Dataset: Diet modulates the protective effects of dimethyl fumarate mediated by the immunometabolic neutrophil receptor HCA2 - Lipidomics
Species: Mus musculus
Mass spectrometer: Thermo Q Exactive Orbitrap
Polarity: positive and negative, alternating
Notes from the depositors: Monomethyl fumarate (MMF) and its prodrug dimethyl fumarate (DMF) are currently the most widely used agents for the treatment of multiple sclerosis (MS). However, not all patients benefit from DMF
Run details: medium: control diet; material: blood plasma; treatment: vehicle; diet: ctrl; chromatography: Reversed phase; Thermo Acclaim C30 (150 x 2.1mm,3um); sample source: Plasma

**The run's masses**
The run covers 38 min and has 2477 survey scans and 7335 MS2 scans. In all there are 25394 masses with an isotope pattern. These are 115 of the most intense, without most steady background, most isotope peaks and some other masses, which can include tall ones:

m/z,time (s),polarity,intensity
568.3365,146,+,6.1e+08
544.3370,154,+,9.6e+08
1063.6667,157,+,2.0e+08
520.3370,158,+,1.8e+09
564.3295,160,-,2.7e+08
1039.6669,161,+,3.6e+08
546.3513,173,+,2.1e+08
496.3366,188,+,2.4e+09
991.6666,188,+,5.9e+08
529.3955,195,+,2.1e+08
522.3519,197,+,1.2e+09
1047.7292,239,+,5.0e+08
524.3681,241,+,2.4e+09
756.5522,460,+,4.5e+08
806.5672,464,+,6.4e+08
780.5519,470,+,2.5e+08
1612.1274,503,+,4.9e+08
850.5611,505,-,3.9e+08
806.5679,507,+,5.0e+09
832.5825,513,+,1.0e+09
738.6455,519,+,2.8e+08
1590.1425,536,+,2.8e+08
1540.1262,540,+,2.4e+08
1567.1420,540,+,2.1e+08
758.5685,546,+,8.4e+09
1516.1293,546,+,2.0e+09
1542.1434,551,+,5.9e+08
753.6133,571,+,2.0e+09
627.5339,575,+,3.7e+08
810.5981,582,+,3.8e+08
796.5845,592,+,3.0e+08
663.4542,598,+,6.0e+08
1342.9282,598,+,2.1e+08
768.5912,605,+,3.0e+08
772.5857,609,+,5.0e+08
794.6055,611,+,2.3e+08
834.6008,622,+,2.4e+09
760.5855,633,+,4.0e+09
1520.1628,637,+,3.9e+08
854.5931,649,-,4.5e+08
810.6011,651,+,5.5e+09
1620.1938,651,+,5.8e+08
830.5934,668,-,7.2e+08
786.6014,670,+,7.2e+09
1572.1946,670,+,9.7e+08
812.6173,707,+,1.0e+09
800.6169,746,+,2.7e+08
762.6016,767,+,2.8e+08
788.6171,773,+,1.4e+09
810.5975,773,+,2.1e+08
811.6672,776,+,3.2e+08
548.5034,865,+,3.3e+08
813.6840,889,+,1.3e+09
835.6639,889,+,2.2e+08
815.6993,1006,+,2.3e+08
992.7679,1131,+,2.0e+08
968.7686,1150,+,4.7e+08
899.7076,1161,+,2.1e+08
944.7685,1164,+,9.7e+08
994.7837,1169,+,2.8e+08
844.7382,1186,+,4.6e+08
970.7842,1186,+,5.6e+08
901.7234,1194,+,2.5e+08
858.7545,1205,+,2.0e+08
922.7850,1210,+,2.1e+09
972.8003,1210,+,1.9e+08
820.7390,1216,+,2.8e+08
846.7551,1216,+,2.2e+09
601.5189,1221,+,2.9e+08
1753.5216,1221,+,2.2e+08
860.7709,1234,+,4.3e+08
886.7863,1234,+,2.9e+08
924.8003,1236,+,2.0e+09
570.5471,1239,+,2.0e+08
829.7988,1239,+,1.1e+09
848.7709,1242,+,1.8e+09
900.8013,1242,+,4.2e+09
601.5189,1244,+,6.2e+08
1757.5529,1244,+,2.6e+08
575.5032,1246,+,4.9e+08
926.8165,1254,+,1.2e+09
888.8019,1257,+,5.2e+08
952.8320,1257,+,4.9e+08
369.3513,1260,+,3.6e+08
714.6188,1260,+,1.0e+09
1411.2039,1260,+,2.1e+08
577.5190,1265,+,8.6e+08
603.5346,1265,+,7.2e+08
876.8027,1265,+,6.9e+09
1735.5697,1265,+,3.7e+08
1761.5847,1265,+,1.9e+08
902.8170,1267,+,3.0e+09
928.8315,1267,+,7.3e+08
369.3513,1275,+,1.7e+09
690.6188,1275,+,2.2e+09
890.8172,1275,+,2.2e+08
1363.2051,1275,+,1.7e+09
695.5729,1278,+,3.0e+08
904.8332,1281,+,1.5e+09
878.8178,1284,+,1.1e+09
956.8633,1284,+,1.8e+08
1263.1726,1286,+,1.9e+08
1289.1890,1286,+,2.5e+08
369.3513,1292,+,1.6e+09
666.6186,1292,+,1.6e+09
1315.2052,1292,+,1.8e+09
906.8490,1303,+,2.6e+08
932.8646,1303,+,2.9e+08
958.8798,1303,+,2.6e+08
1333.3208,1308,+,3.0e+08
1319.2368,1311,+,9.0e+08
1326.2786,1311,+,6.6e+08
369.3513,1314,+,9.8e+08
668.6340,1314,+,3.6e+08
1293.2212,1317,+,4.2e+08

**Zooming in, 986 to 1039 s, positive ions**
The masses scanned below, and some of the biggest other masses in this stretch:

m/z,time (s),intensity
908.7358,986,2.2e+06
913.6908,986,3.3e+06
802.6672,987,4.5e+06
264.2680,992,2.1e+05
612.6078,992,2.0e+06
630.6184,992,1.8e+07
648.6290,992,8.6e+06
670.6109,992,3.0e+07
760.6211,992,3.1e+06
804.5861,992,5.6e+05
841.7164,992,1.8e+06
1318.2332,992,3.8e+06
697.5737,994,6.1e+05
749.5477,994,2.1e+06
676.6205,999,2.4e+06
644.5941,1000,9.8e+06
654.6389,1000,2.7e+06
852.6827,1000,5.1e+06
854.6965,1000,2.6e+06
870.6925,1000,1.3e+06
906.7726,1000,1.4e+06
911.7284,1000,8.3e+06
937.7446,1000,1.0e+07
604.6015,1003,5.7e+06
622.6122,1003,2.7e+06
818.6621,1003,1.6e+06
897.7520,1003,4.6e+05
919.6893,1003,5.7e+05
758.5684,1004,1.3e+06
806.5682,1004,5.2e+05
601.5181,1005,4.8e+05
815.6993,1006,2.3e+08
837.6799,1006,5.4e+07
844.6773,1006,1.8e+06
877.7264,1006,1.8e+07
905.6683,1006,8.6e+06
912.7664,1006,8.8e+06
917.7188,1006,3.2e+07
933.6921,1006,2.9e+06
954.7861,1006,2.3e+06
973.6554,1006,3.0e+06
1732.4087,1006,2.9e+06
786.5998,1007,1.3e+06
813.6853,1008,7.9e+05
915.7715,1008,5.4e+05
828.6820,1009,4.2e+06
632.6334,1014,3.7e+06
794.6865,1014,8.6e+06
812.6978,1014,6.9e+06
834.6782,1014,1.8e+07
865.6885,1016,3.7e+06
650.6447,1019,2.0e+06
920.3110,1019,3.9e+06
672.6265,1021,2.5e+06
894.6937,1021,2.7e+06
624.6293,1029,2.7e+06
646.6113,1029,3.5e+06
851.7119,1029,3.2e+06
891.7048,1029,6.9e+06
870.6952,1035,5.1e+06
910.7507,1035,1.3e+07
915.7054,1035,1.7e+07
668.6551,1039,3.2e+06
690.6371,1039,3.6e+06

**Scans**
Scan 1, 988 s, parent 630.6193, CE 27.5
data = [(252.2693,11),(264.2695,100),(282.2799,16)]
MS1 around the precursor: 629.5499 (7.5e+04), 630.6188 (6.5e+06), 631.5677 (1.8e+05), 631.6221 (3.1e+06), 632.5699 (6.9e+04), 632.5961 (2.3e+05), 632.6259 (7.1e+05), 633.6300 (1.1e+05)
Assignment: The fragments point to ceramide: Cer 18:1;O2/24:1, C42H81NO3, [M+H-H2O]+.
Annotated peaks: 252.2693 = C17H34N+; 264.2695 = C18H34N+; 282.2799 = C18H36NO+

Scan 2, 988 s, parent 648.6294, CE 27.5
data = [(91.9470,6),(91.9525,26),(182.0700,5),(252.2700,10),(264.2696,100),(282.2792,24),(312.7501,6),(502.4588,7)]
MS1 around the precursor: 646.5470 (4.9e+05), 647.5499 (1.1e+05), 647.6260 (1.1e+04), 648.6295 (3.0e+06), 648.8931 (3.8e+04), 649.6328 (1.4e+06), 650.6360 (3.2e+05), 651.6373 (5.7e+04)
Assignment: Lipid: Cer 18:1;O2/24:1 (C42H81NO3, [M+H]+).
Annotated peaks: 252.2700 = C17H34N+; 264.2696 = C18H34N+; 282.2792 = C18H36NO+

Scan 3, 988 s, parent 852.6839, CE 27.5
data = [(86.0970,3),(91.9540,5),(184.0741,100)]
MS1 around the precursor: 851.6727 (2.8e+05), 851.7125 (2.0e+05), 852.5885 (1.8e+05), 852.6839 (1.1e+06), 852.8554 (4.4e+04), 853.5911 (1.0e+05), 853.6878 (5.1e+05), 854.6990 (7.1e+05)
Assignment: [M+H]+ of PC O-42:4, C50H94NO7P (rule-based lipid annotation). Only the total of carbons and double bonds is known.
Annotated peaks: 184.0741 = C5H15NO4P+

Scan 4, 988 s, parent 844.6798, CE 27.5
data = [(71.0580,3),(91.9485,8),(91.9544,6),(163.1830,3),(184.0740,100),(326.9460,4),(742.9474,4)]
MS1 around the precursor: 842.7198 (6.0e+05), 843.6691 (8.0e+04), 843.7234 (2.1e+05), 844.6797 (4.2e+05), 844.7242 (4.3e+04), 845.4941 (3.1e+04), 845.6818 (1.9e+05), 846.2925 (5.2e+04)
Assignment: [M+H]+ of PC 40:1, C48H94NO8P (rule-based lipid annotation). Sum composition; the individual chains are not resolved.
Annotated peaks: 184.0740 = C5H15NO4P+

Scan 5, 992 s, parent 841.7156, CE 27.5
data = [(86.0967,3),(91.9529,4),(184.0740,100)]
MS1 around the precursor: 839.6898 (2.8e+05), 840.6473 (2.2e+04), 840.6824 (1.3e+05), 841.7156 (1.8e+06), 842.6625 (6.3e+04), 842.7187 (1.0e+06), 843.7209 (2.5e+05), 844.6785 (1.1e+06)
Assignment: Lipid: SM 44:2;O2 (C49H97N2O6P, [M+H]+). Sum composition; the individual chains are not resolved.
Annotated peaks: 184.0740 = C5H15NO4P+

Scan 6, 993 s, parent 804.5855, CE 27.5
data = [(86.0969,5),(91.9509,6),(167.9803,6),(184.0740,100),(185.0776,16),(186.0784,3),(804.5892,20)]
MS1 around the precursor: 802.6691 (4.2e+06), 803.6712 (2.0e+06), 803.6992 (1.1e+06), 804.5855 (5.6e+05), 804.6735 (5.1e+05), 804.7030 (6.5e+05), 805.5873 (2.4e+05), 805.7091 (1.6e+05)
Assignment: Ion formula C47H83NO7P+; adduct and structure open. Estimated probability 0.98. Class: Glycerophospholipids.
Annotated peaks: 86.0969 = C5H12N+; 184.0740 = C5H15NO4P+; 804.5892 = C47H83NO7P+ (precursor)

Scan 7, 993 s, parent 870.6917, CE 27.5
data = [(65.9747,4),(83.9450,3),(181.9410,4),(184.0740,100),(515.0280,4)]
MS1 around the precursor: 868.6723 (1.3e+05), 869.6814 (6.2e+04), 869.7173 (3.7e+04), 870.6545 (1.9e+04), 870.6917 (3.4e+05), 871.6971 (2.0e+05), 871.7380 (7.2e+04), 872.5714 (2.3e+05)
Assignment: PC 42:2, C50H96NO8P, [M+H]+; phosphatidylcholine by its class-specific fragments.
Annotated peaks: 184.0740 = C5H15NO4P+

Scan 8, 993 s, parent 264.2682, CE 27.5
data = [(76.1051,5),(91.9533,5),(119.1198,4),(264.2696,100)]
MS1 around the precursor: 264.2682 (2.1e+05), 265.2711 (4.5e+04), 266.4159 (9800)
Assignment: Ion formula probably C18H34N+. Possibly formed in the source.

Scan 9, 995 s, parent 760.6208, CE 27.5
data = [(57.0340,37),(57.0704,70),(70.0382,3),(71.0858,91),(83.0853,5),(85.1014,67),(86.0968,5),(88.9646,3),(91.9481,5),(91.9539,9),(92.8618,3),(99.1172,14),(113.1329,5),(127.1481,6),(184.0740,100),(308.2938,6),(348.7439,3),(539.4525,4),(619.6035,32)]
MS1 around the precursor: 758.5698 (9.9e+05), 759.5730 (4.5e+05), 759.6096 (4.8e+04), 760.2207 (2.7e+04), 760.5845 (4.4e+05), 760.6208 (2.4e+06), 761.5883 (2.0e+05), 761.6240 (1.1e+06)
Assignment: Ion formula C43H87NO7P+; adduct and structure open. Estimated probability 0.98. Class: Glycerophospholipids.
Annotated peaks: 57.0340 = C3H5O+; 57.0704 = C4H9+; 71.0858 = C5H11+; 83.0853 = C6H11+; 85.1014 = C6H13+; 86.0968 = C5H12N+; 99.1172 = C7H15+; 113.1329 = C8H17+; 127.1481 = C9H19+; 184.0740 = C5H15NO4P+; 308.2938 = C20H38NO+; 619.6035 = C41H79O3+

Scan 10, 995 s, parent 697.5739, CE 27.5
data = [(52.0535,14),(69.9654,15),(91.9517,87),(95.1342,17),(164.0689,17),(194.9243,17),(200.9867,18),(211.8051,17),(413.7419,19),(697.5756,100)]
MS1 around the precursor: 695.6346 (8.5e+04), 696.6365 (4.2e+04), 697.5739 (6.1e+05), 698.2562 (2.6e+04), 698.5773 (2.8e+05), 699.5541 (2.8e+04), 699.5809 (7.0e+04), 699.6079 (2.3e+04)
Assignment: Reads as inorganic or metal-containing ion. Estimated probability 0.65.

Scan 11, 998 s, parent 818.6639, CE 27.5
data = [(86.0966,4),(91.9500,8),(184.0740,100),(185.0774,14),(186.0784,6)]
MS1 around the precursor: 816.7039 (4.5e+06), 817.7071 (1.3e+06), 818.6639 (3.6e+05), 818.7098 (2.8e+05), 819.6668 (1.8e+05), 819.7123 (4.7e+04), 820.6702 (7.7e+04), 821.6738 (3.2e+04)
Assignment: PC 38:0, C46H92NO8P, [M+H]+; phosphatidylcholine by its class-specific fragments.
Annotated peaks: 184.0740 = C5H15NO4P+

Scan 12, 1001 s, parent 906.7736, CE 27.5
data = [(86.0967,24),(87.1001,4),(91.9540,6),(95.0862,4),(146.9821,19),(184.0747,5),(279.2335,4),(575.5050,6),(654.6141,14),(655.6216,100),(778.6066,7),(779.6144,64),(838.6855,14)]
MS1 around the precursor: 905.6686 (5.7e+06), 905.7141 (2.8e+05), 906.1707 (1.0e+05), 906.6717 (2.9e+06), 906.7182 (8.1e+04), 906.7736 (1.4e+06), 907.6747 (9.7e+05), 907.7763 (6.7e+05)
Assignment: Ion formula probably C55H104NO8+. Another ion of the same compound would help confirm this. Estimated probability 0.81. The spectrum may be mixed.
Annotated peaks: 95.0862 = C7H11+; 575.5050 = C37H67O4+; 655.6216 = C41H83O5+

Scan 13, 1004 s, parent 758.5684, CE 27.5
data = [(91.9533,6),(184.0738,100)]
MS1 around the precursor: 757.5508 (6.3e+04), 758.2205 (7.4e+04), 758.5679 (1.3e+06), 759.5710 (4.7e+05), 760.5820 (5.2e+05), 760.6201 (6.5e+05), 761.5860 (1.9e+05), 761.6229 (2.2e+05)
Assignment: PC 34:2, C42H80NO8P, [M+H]+; phosphatidylcholine by its class-specific fragments.
Annotated peaks: 184.0738 = C5H15NO4P+

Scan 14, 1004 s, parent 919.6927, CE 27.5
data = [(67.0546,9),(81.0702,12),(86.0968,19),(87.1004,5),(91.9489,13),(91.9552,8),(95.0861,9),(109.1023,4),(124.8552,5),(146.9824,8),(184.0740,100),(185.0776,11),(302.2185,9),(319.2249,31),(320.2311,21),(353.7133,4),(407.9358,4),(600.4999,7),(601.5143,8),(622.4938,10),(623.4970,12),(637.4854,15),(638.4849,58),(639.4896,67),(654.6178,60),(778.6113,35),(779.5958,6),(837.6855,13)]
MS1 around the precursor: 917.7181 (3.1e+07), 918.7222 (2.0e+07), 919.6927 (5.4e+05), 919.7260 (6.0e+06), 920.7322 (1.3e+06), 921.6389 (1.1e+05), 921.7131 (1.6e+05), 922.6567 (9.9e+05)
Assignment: Likely the lipid PC 46:6 (C54H96NO8P, [M+H]+). What was isolated is the M+1 isotope of that ion. Estimated probability 0.77. The spectrum may be mixed.

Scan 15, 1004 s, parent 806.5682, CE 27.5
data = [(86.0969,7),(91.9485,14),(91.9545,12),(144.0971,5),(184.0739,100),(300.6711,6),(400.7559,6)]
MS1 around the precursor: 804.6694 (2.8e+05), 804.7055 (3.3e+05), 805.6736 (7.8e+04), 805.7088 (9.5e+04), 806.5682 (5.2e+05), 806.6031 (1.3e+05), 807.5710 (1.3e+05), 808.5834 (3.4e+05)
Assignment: phosphatidylcholine; PC 38:6; C46H80NO8P; [M+H]+. Only the total of carbons and double bonds is known.
Annotated peaks: 86.0969 = C5H12N+; 184.0739 = C5H15NO4P+

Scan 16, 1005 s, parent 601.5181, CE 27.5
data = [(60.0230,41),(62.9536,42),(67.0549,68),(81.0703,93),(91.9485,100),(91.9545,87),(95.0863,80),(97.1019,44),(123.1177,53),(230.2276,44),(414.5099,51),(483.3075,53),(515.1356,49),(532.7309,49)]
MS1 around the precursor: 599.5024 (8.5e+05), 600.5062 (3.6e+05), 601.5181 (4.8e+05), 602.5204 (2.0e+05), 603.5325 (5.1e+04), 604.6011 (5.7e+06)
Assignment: Ion formula probably C39H69O4+. This spectrum alone may not be enough to confirm it. Some main peaks are unassigned, so the spectrum may be mixed.

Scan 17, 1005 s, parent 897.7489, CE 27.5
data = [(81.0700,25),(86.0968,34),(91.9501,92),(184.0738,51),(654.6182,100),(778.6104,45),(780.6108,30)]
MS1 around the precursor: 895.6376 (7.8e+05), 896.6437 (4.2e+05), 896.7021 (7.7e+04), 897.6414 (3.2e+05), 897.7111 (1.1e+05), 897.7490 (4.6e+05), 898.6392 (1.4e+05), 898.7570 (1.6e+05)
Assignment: Fragments with one fitting formula: 86.0968 C5H12N+, 81.0700 C6H9+.

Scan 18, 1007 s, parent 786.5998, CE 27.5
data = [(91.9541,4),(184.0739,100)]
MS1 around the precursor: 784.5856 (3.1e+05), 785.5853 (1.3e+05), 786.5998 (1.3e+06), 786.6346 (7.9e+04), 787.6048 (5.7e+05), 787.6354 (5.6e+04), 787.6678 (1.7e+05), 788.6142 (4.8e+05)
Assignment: Fragments are those of a phosphatidylcholine. Mass fits PC 36:2, C44H84NO8P, as [M+H]+.
Annotated peaks: 184.0739 = C5H15NO4P+

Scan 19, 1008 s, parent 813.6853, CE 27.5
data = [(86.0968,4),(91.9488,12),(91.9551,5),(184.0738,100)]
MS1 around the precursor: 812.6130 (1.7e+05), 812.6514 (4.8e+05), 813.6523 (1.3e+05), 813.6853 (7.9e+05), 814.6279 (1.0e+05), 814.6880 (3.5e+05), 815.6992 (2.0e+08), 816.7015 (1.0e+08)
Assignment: [M+H]+ of SM 42:2;O2, C47H93N2O6P (rule-based lipid annotation).
Annotated peaks: 86.0968 = C5H12N+; 184.0738 = C5H15NO4P+

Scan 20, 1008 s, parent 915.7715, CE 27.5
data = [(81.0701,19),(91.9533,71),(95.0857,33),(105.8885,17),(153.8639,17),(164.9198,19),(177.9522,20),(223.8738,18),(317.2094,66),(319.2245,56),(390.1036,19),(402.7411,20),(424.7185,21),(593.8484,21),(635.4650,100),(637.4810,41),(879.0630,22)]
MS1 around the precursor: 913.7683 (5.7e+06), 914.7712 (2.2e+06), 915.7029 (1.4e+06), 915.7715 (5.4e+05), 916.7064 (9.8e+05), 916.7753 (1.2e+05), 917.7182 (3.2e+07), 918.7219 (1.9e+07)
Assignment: Ion formula probably C57H103O8+. Another ion of the same compound would help confirm this. The spectrum may be mixed.

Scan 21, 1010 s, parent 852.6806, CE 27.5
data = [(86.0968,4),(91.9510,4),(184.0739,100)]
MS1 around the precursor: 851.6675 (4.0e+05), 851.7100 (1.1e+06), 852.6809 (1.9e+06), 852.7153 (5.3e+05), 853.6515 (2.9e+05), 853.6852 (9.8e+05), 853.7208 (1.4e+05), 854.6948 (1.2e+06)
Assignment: ether phosphatidylcholine; PC O-42:4; C50H94NO7P; [M+H]+. Only the total of carbons and double bonds is known.
Annotated peaks: 184.0739 = C5H15NO4P+

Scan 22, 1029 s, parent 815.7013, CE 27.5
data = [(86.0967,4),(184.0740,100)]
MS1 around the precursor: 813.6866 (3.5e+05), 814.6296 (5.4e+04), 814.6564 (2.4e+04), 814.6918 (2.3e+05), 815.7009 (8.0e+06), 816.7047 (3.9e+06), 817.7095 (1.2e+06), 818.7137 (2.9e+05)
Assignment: Level 3: SM 42:1;O2 | C47H95N2O6P | [M+H]+. Only the total of carbons and double bonds is known.
Annotated peaks: 184.0740 = C5H15NO4P+

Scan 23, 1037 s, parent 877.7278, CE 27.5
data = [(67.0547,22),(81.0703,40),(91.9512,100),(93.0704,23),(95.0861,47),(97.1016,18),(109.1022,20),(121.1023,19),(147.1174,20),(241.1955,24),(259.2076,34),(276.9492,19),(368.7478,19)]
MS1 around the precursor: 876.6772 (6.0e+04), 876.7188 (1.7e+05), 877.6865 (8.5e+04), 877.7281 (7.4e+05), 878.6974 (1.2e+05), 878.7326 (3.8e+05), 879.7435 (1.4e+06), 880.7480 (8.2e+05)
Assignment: Ion formula probably C57H97O6+. Estimated probability 0.55.
Annotated peaks: 67.0547 = C5H7+; 81.0703 = C6H9+; 93.0704 = C7H9+; 95.0861 = C7H11+; 97.1016 = C7H13+; 109.1022 = C8H13+; 121.1023 = C9H13+; 147.1174 = C11H15+; 241.1955 = C18H25+; 259.2076 = C18H27O+

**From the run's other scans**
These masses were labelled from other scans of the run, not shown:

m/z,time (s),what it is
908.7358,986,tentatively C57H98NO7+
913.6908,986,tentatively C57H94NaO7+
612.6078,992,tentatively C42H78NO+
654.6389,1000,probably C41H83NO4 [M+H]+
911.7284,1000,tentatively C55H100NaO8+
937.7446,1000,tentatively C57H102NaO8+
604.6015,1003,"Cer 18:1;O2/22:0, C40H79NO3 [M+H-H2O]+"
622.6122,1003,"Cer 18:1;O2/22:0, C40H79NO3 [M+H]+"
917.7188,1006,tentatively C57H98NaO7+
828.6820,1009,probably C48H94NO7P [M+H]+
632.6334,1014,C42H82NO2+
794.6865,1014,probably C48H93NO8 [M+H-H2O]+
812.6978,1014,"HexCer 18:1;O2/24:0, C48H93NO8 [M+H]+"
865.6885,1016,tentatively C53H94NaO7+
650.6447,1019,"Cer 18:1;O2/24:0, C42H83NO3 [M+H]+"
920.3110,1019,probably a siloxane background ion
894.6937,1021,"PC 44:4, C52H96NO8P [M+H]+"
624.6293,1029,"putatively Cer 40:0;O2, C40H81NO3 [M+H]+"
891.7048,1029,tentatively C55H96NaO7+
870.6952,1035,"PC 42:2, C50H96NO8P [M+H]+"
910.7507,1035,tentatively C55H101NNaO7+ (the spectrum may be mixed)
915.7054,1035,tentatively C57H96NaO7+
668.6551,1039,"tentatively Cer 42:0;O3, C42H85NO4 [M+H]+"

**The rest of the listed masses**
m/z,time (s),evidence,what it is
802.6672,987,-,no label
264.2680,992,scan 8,tentatively C18H34N+
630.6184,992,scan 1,"Cer 18:1;O2/24:1, C42H81NO3 [M+H-H2O]+"
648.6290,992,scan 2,"Cer 18:1;O2/24:1, C42H81NO3 [M+H]+"
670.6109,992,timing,probably [M+Na]+ of the molecule that gives 648.6290 (Cer 18:1;O2/24:1)
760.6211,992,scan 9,C43H87NO7P+
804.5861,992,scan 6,C47H83NO7P+
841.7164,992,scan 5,"SM 44:2;O2, C49H97N2O6P [M+H]+"
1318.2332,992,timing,probably [2M+Na]+ of the molecule that gives 648.6290 (Cer 18:1;O2/24:1)
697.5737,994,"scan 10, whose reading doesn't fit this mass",no label
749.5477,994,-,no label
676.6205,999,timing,probably [M+Na]+ of the molecule that gives 654.6389 (C41H83NO4)
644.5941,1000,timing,probably [M+Na]+ of the molecule that gives 622.6122 (Cer 18:1;O2/22:0)
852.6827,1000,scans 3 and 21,"PC O-42:4, C50H94NO7P [M+H]+"
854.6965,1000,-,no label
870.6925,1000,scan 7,"PC 42:2, C50H96NO8P [M+H]+"
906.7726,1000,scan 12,tentatively C55H104NO8+ (the spectrum may be mixed)
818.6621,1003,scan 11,"PC 38:0, C46H92NO8P [M+H]+"
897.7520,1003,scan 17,no label
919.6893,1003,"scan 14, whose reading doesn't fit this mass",no label
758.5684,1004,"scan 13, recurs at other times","PC 34:2, C42H80NO8P [M+H]+ (perhaps background, or a peak's tail)"
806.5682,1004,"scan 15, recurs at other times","PC 38:6, C46H80NO8P [M+H]+ (perhaps background, or a peak's tail)"
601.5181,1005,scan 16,tentatively C39H69O4+ (the spectrum may be mixed)
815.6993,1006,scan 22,"SM 42:1;O2, C47H95N2O6P [M+H]+"
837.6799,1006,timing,probably [M+Na]+ of the molecule that gives 815.6993 (SM 42:1;O2)
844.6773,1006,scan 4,"PC 40:1, C48H94NO8P [M+H]+"
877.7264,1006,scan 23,tentatively C57H97O6+
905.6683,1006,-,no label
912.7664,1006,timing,probably [M+NH4]+ of the molecule that gives 917.7188 (tentatively C57H98O7)
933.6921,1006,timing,probably [M+K]+ of the molecule that gives 917.7188 (tentatively C57H98O7)
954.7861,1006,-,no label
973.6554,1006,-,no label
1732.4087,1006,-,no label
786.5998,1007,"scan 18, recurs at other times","PC 36:2, C44H84NO8P [M+H]+ (perhaps background, or a peak's tail)"
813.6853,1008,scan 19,"SM 42:2;O2, C47H93N2O6P [M+H]+"
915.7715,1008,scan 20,tentatively C57H103O8+ (the spectrum may be mixed)
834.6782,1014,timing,probably [M+Na]+ of the molecule that gives 812.6978 (HexCer 18:1;O2/24:0)
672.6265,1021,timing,probably [M+Na]+ of the molecule that gives 650.6447 (Cer 18:1;O2/24:0)
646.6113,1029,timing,probably [M+Na]+ of the molecule that gives 624.6293 (putatively Cer 40:0;O2)
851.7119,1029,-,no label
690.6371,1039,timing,probably [M+Na]+ of the molecule that gives 668.6551 (tentatively Cer 42:0;O3)

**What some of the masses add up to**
- At 992 s, 3 masses probably come from one molecule, Cer 18:1;O2/24:1 (C42H81NO3): 648.6290 [M+H]+, 670.6109 [M+Na]+ and 1318.2332 [2M+Na]+.
- At 1000 s, 2 masses probably come from one molecule, C41H83NO4: 654.6389 [M+H]+ and 676.6205 [M+Na]+.
- At 1003 s, 2 masses probably come from one molecule, Cer 18:1;O2/22:0 (C40H79NO3): 622.6122 [M+H]+ and 644.5941 [M+Na]+.
- At 1006 s, 2 masses probably come from one molecule, SM 42:1;O2 (C47H95N2O6P): 815.6993 [M+H]+ and 837.6799 [M+Na]+.
- At 1006 s, 3 masses probably come from one molecule, C57H98O7: 917.7188 [M+Na]+, 912.7664 [M+NH4]+ and 933.6921 [M+K]+.
- At 1014 s, 2 masses probably come from one molecule, HexCer 18:1;O2/24:0 (C48H93NO8): 812.6978 [M+H]+ and 834.6782 [M+Na]+.
- At 1019 s, 2 masses probably come from one molecule, Cer 18:1;O2/24:0 (C42H83NO3): 650.6447 [M+H]+ and 672.6265 [M+Na]+.
- At 1029 s, 2 masses probably come from one molecule, putatively Cer 40:0;O2 (C40H81NO3): 624.6293 [M+H]+ and 646.6113 [M+Na]+.
- At 1039 s, 2 masses probably come from one molecule, tentatively Cer 42:0;O3 (C42H85NO4): 668.6551 [M+H]+ and 690.6371 [M+Na]+.